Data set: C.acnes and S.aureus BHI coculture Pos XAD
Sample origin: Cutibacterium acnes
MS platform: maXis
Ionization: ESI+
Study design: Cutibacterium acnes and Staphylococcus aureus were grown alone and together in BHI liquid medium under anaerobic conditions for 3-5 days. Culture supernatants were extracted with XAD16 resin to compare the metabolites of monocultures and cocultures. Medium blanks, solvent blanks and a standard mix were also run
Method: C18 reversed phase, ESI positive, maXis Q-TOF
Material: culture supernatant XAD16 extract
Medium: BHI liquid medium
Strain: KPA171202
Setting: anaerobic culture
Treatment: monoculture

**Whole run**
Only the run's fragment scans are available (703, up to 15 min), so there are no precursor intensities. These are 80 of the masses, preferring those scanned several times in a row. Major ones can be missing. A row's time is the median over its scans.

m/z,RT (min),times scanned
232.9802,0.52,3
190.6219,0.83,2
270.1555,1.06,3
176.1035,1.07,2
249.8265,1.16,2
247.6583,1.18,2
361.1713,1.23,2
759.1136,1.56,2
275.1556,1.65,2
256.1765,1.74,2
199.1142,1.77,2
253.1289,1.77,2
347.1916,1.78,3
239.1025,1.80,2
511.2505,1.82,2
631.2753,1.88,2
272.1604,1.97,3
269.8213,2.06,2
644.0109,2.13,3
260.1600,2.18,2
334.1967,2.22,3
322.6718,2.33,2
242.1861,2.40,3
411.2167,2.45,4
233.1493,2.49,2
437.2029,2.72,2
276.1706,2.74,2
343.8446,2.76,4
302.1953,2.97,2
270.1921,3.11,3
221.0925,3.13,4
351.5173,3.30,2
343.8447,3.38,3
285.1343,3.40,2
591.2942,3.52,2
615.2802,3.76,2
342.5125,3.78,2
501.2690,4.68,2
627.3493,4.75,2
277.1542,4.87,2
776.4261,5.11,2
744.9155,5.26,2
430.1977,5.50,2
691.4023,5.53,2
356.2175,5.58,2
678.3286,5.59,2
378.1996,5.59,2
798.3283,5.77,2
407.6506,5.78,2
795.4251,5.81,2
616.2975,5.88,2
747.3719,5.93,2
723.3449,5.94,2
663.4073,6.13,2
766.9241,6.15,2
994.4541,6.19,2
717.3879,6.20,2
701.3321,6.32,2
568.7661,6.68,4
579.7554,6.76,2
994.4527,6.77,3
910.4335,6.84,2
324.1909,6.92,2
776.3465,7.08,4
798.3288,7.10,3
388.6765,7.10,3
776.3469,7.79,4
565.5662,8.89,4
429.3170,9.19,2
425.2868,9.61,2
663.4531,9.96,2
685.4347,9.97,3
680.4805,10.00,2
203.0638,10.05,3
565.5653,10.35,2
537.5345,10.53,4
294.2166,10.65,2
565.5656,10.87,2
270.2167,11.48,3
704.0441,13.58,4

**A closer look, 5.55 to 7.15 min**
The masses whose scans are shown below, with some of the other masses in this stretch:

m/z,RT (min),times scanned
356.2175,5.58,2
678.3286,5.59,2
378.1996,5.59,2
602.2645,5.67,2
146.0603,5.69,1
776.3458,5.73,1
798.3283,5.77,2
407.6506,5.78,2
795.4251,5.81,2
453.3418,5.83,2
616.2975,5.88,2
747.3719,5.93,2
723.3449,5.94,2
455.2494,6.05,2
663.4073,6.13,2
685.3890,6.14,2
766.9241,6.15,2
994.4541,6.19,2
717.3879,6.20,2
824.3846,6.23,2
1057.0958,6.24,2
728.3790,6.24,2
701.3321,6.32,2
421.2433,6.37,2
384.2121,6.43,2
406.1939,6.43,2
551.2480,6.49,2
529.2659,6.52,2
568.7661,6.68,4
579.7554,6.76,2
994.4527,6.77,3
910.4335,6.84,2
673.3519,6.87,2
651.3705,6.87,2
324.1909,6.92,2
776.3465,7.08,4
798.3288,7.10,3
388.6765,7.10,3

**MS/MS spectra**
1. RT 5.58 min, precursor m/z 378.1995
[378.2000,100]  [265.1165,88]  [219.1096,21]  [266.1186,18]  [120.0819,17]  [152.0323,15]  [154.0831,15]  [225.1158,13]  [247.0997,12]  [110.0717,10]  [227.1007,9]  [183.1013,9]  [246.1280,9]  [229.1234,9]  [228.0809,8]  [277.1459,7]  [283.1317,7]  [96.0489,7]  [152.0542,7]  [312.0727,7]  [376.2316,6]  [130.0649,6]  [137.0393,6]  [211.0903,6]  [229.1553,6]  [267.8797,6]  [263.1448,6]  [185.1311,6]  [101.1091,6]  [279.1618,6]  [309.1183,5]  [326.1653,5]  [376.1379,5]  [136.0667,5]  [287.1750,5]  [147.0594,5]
Ion C17H29N3NaO5+, likely [M+Na]+ of C17H29N3O5; structure open. This ion alone may not settle the call.
Peaks:
m/z 110.0717 C5H8N3+
m/z 130.0649 C9H8N+
m/z 152.0323 C5H7NNaO3+
m/z 152.0542 C4H10NO5+
m/z 154.0831 C6H13NNaO2+
m/z 183.1013 C10H15O3+
m/z 185.1311 C14H17+
m/z 219.1096 C10H16N2NaO2+
m/z 287.1750 C17H23N2O2+
m/z 378.2000 C17H29N3NaO5+ (precursor)

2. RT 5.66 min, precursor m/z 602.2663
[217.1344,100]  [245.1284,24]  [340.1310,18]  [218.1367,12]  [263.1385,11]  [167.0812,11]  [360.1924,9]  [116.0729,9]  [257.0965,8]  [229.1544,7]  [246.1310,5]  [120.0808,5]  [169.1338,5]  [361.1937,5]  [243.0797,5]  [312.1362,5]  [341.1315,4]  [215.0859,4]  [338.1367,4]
Ion C29H40N5O7S+, likely [M+H]+ of C29H39N5O7S; structure open.
Peaks:
m/z 120.0808 C8H10N+
m/z 167.0812 C8H11N2O2+
m/z 169.1338 C9H17N2O+
m/z 229.1544 C11H21N2O3+
m/z 245.1284 C14H17N2O2+
m/z 257.0965 C19H13O+
m/z 263.1385 C14H19N2O3+
m/z 340.1310 C15H22N3O4S+
Possible structures for C29H39N5O7S [M+H]+ (probability):
CSCCC(NC(=O)C1CCC(=O)N1)C(=O)N1CCCC1C(=O)NC(Cc1ccccc1)C(=O)N1CCCC1C(=O)O (in silico) 0.22
none of these 0.78

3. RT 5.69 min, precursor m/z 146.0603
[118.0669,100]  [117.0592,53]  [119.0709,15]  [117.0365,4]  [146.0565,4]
Best ion formula, uncertain: C9H8NO+. A better scan would help confirm this.

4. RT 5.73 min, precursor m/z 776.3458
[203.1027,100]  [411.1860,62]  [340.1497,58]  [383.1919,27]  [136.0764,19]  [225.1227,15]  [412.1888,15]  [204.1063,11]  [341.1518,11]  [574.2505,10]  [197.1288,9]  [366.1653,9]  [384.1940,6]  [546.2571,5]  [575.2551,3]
Ion C35H50N7O13+, likely [M+H]+ of C35H49N7O13; structure open. Likely class: Polypeptides.
Peaks:
m/z 197.1288 C10H17N2O2+
m/z 225.1227 C11H17N2O3+
Possible structures for C35H49N7O13 [M+H]+ (probability):
CC(C)CC(NC(=O)C1CCC(=O)N1)C(=O)NC(CC(=O)O)C(=O)NC(C)C(=O)NC(Cc1ccc(O)cc1)C(=O)N1CCCC1C(=O)NC(CO)C(=O)O (in silico) 0.10
none of these 0.90

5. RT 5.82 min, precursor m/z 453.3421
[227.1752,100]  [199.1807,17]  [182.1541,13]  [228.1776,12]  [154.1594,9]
Composition C24H45N4O4+; not identified further. Likely class: Carboxylic acids and derivatives.
Peaks:
m/z 154.1594 C10H20N+
m/z 182.1541 C11H20NO+
m/z 199.1807 C11H23N2O+
m/z 227.1752 C12H23N2O2+

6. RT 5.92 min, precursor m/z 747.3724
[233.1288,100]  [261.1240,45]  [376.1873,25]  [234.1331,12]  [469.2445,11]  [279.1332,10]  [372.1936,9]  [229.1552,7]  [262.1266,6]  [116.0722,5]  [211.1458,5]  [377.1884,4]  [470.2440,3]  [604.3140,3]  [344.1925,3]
Ion C39H51N6O9+, likely [M+H]+ of C39H50N6O9; structure open. Likely class: Polypeptides.
Peaks:
m/z 229.1552 C11H21N2O3+
m/z 233.1288 C13H17N2O2+
m/z 261.1240 C14H17N2O3+
m/z 372.1936 C25H26NO2+

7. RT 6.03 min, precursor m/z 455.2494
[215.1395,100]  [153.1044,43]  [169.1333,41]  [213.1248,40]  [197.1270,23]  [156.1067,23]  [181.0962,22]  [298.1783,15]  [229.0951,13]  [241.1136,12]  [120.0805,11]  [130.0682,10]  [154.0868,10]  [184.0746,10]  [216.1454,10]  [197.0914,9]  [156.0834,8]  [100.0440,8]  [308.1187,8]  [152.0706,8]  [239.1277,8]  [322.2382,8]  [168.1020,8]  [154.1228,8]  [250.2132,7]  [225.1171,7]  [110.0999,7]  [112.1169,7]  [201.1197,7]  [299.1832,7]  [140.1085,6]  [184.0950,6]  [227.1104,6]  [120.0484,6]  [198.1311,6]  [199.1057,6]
Best ion formula, uncertain: C21H35N4O7+.
Peaks:
m/z 120.0805 C8H10N+
m/z 152.0706 C8H10NO2+
m/z 154.0868 C8H12NO2+
m/z 154.1228 C9H16NO+
m/z 168.1020 C9H14NO2+
m/z 169.1333 C9H17N2O+
m/z 181.0962 C9H13N2O2+
m/z 184.0746 C12H10NO+
m/z 197.0914 C9H13N2O3+
m/z 197.1270 C10H17N2O2+
m/z 213.1248 C13H15N3+•
m/z 215.1395 C10H19N2O3+
m/z 229.0951 C13H13N2O2+
m/z 241.1136 C6H17N4O6+
m/z 250.2132 C11H28N3O3+
m/z 298.1783 C19H24NO2+
m/z 322.2382 C19H32NO3+

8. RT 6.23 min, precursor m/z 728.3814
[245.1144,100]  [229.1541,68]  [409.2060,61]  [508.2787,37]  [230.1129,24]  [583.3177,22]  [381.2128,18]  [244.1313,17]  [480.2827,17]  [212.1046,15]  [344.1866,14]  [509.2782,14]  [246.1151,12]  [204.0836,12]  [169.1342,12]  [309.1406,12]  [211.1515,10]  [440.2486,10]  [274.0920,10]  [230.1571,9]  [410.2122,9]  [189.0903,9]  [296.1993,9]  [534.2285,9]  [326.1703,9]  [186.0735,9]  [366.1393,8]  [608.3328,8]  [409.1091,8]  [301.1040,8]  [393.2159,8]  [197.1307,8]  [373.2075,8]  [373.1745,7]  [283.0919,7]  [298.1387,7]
Best formula C39H47F2N9O3 as [M+H]+; not identified further.
Peaks:
m/z 229.1541 C11H21N2O3+
m/z 230.1129 C10H12N7+
m/z 274.0920 C12H12N5O3+
m/z 608.3328 C35H42N7O3+

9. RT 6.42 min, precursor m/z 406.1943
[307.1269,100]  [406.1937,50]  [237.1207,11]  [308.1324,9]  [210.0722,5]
Ion C18H29N3NaO6+, likely [M+Na]+ of C18H29N3O6; structure open.
Peaks:
m/z 237.1207 C10H18N2NaO3+
m/z 406.1937 C18H29N3NaO6+ (precursor)

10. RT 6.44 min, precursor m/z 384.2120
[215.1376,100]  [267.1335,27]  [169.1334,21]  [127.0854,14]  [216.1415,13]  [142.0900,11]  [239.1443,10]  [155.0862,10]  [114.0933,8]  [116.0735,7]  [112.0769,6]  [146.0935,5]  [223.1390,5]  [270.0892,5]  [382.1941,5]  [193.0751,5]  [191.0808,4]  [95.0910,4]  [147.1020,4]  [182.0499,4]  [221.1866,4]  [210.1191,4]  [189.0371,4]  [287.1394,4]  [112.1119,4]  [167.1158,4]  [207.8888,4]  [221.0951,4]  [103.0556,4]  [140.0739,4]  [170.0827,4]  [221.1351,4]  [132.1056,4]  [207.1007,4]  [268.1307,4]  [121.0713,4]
Comes out with scan 9, and together they fit one molecule, C18H29N3O6, as [M+Na]+ there and [M+H]+ here. The ion is then C18H30N3O6+.
Peaks:
m/z 127.0854 C6H11N2O+
m/z 147.1020 C7H15O3+
m/z 169.1334 C9H17N2O+
m/z 191.0808 C10H11N2O2+
m/z 193.0751 C13H9N2+
m/z 215.1376 C10H19N2O3+
m/z 221.1866 C10H25N2O3+
m/z 267.1335 C13H19N2O4+

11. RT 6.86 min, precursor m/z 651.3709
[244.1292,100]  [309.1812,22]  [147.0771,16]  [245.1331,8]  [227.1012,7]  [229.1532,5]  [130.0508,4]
Composition C31H51N6O9+; not identified further.
Peaks:
m/z 227.1012 C10H15N2O4+
m/z 229.1532 C11H21N2O3+
m/z 244.1292 C10H18N3O4+

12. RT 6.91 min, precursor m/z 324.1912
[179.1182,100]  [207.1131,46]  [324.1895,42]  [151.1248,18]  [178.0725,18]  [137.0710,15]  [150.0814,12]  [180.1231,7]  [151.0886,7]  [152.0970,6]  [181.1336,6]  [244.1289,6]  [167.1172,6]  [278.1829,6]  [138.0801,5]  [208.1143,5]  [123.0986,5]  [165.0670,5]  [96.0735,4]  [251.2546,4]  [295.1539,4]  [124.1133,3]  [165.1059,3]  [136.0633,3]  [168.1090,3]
Ion C16H26N3O4+, likely [M+H]+ of C16H25N3O4; structure open. Likely class: Carboxylic acids and derivatives.
Peaks:
m/z 137.0710 C7H9N2O+
m/z 167.1172 C9H15N2O+
m/z 178.0725 C9H10N2O2+•
m/z 179.1182 C10H15N2O+
m/z 181.1336 C10H17N2O+
m/z 207.1131 C11H15N2O2+
m/z 244.1289 C10H18N3O4+ loss of C6H8
m/z 324.1895 C16H26N3O4+ (precursor)

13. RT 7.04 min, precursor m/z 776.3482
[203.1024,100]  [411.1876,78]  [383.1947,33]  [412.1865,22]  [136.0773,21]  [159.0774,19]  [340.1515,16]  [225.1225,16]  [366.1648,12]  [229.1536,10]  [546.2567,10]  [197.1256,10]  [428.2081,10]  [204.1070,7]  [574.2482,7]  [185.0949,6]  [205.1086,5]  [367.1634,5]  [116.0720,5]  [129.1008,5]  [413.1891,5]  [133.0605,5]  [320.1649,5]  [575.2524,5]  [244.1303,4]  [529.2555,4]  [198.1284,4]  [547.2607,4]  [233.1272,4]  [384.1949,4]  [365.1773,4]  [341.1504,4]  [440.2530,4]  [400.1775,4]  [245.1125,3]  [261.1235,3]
Ion C35H50N7O13+, likely [M+H]+ of C35H49N7O13; structure open. Likely class: Polypeptides.
Peaks:
m/z 133.0605 C4H9N2O3+
m/z 185.0949 C13H13O+
m/z 225.1225 C11H17N2O3+
m/z 229.1536 C11H21N2O3+
m/z 233.1272 C13H17N2O2+
m/z 244.1303 C11H14N7+
m/z 575.2524 C24H39N4O12+
Possible structures for C35H49N7O13 [M+H]+ (probability):
CC(C)CC(NC(=O)C1CCC(=O)N1)C(=O)NC(CC(=O)O)C(=O)NC(C)C(=O)NC(Cc1ccc(O)cc1)C(=O)N1CCCC1C(=O)NC(CO)C(=O)O (in silico) 0.10
none of these 0.90

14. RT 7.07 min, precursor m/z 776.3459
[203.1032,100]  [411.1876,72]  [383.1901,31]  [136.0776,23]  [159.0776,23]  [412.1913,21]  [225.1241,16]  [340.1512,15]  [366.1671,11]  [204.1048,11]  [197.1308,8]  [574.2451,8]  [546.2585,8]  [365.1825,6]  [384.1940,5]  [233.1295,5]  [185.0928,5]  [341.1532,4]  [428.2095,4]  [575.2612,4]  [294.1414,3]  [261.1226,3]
Ion C35H50N7O13+, likely [M+H]+ of C35H49N7O13; structure open. Likely class: Polypeptides.
Peaks:
m/z 159.0776 C9H9N3+•
m/z 197.1308 C15H17+
m/z 225.1241 C14H15N3+•
Possible structures for C35H49N7O13 [M+H]+ (probability):
CC(C)CC(NC(=O)C1CCC(=O)N1)C(=O)NC(CC(=O)O)C(=O)NC(C)C(=O)NC(Cc1ccc(O)cc1)C(=O)N1CCCC1C(=O)NC(CO)C(=O)O (in silico) 0.10
none of these 0.90

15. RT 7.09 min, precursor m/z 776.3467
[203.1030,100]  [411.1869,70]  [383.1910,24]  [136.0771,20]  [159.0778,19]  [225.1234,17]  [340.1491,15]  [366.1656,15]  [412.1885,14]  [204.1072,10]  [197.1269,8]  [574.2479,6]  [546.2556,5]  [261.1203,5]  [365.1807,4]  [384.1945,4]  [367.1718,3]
Ion C35H50N7O13+, likely [M+H]+ of C35H49N7O13; structure open. Likely class: Polypeptides.
Peaks:
m/z 159.0778 C9H9N3+•
m/z 197.1269 C10H17N2O2+
m/z 225.1234 C11H17N2O3+
Possible structures for C35H49N7O13 [M+H]+ (probability):
CC(C)CC(NC(=O)C1CCC(=O)N1)C(=O)NC(CC(=O)O)C(=O)NC(C)C(=O)NC(Cc1ccc(O)cc1)C(=O)N1CCCC1C(=O)NC(CO)C(=O)O (in silico) 0.10
none of these 0.90

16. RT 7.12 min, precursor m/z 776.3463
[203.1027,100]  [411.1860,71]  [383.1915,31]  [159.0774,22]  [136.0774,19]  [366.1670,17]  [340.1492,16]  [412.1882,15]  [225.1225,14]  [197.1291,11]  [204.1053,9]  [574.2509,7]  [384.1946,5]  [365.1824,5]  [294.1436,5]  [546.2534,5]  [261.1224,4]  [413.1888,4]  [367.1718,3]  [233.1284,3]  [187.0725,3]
Ion C35H50N7O13+, likely [M+H]+ of C35H49N7O13; structure open. Likely class: Polypeptides.
Peaks:
m/z 225.1225 C11H17N2O3+
m/z 261.1224 C14H17N2O3+
Possible structures for C35H49N7O13 [M+H]+ (probability):
CC(C)CC(NC(=O)C1CCC(=O)N1)C(=O)NC(CC(=O)O)C(=O)NC(C)C(=O)NC(Cc1ccc(O)cc1)C(=O)N1CCCC1C(=O)NC(CO)C(=O)O (in silico) 0.10
none of these 0.90

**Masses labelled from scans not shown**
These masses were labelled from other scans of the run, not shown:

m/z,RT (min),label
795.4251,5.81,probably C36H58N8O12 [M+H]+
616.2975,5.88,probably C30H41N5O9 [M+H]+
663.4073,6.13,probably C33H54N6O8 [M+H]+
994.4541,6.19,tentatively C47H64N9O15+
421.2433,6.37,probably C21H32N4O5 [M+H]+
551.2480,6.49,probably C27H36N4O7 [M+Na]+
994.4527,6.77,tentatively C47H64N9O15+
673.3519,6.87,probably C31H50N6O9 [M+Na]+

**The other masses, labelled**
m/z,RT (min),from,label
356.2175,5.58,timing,probably [M+H]+ of the molecule that gives 378.1996 (C17H29N3O5)
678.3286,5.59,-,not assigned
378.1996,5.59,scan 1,probably C17H29N3O5 [M+Na]+
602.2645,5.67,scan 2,probably C29H39N5O7S [M+H]+
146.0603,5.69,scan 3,tentatively C9H8NO+
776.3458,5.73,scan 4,probably C35H49N7O13 [M+H]+
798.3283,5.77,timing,probably [M+Na]+ of the molecule that gives 776.3458 (C35H49N7O13)
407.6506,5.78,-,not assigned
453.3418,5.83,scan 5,C24H45N4O4+
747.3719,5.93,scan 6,probably C39H50N6O9 [M+H]+
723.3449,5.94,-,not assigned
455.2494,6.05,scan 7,tentatively C21H35N4O7+
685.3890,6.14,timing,probably [M+Na]+ of the molecule that gives 663.4073 (C33H54N6O8)
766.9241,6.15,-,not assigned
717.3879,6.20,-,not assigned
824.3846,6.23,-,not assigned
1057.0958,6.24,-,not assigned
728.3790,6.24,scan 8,probably C39H47F2N9O3 [M+H]+
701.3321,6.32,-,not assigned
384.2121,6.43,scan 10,probably C18H29N3O6 [M+H]+
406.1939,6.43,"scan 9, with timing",probably [M+Na]+ of the molecule that gives 384.2121 (C18H29N3O6)
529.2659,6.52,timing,probably [M+H]+ of the molecule that gives 551.2480 (C27H36N4O7)
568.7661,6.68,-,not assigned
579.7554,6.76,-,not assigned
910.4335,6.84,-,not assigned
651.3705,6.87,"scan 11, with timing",probably [M+H]+ of the molecule that gives 673.3519 (C31H50N6O9)
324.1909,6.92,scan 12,probably C16H25N3O4 [M+H]+
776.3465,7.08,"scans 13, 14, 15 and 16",probably C35H49N7O13 [M+H]+
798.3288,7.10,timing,probably [M+Na]+ of the molecule that gives 776.3465 (C35H49N7O13)
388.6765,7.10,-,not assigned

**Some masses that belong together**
- At 5.59 min, 2 masses probably come from one molecule, C17H29N3O5: 378.1996 [M+Na]+ and 356.2175 [M+H]+.
- At 5.73 min, 2 masses probably come from one molecule, C35H49N7O13: 776.3458 [M+H]+ and 798.3283 [M+Na]+.
- At 6.13 min, 2 masses probably come from one molecule, C33H54N6O8: 663.4073 [M+H]+ and 685.3890 [M+Na]+.
- At 6.43 min, 2 masses probably come from one molecule, C18H29N3O6: 384.2121 [M+H]+ and 406.1939 [M+Na]+.
- At 6.49 min, 2 masses probably come from one molecule, C27H36N4O7: 551.2480 [M+Na]+ and 529.2659 [M+H]+.
- At 6.87 min, 2 masses probably come from one molecule, C31H50N6O9: 673.3519 [M+Na]+ and 651.3705 [M+H]+.
- At 7.08 min, 2 masses probably come from one molecule, C35H49N7O13: 776.3465 [M+H]+ and 798.3288 [M+Na]+.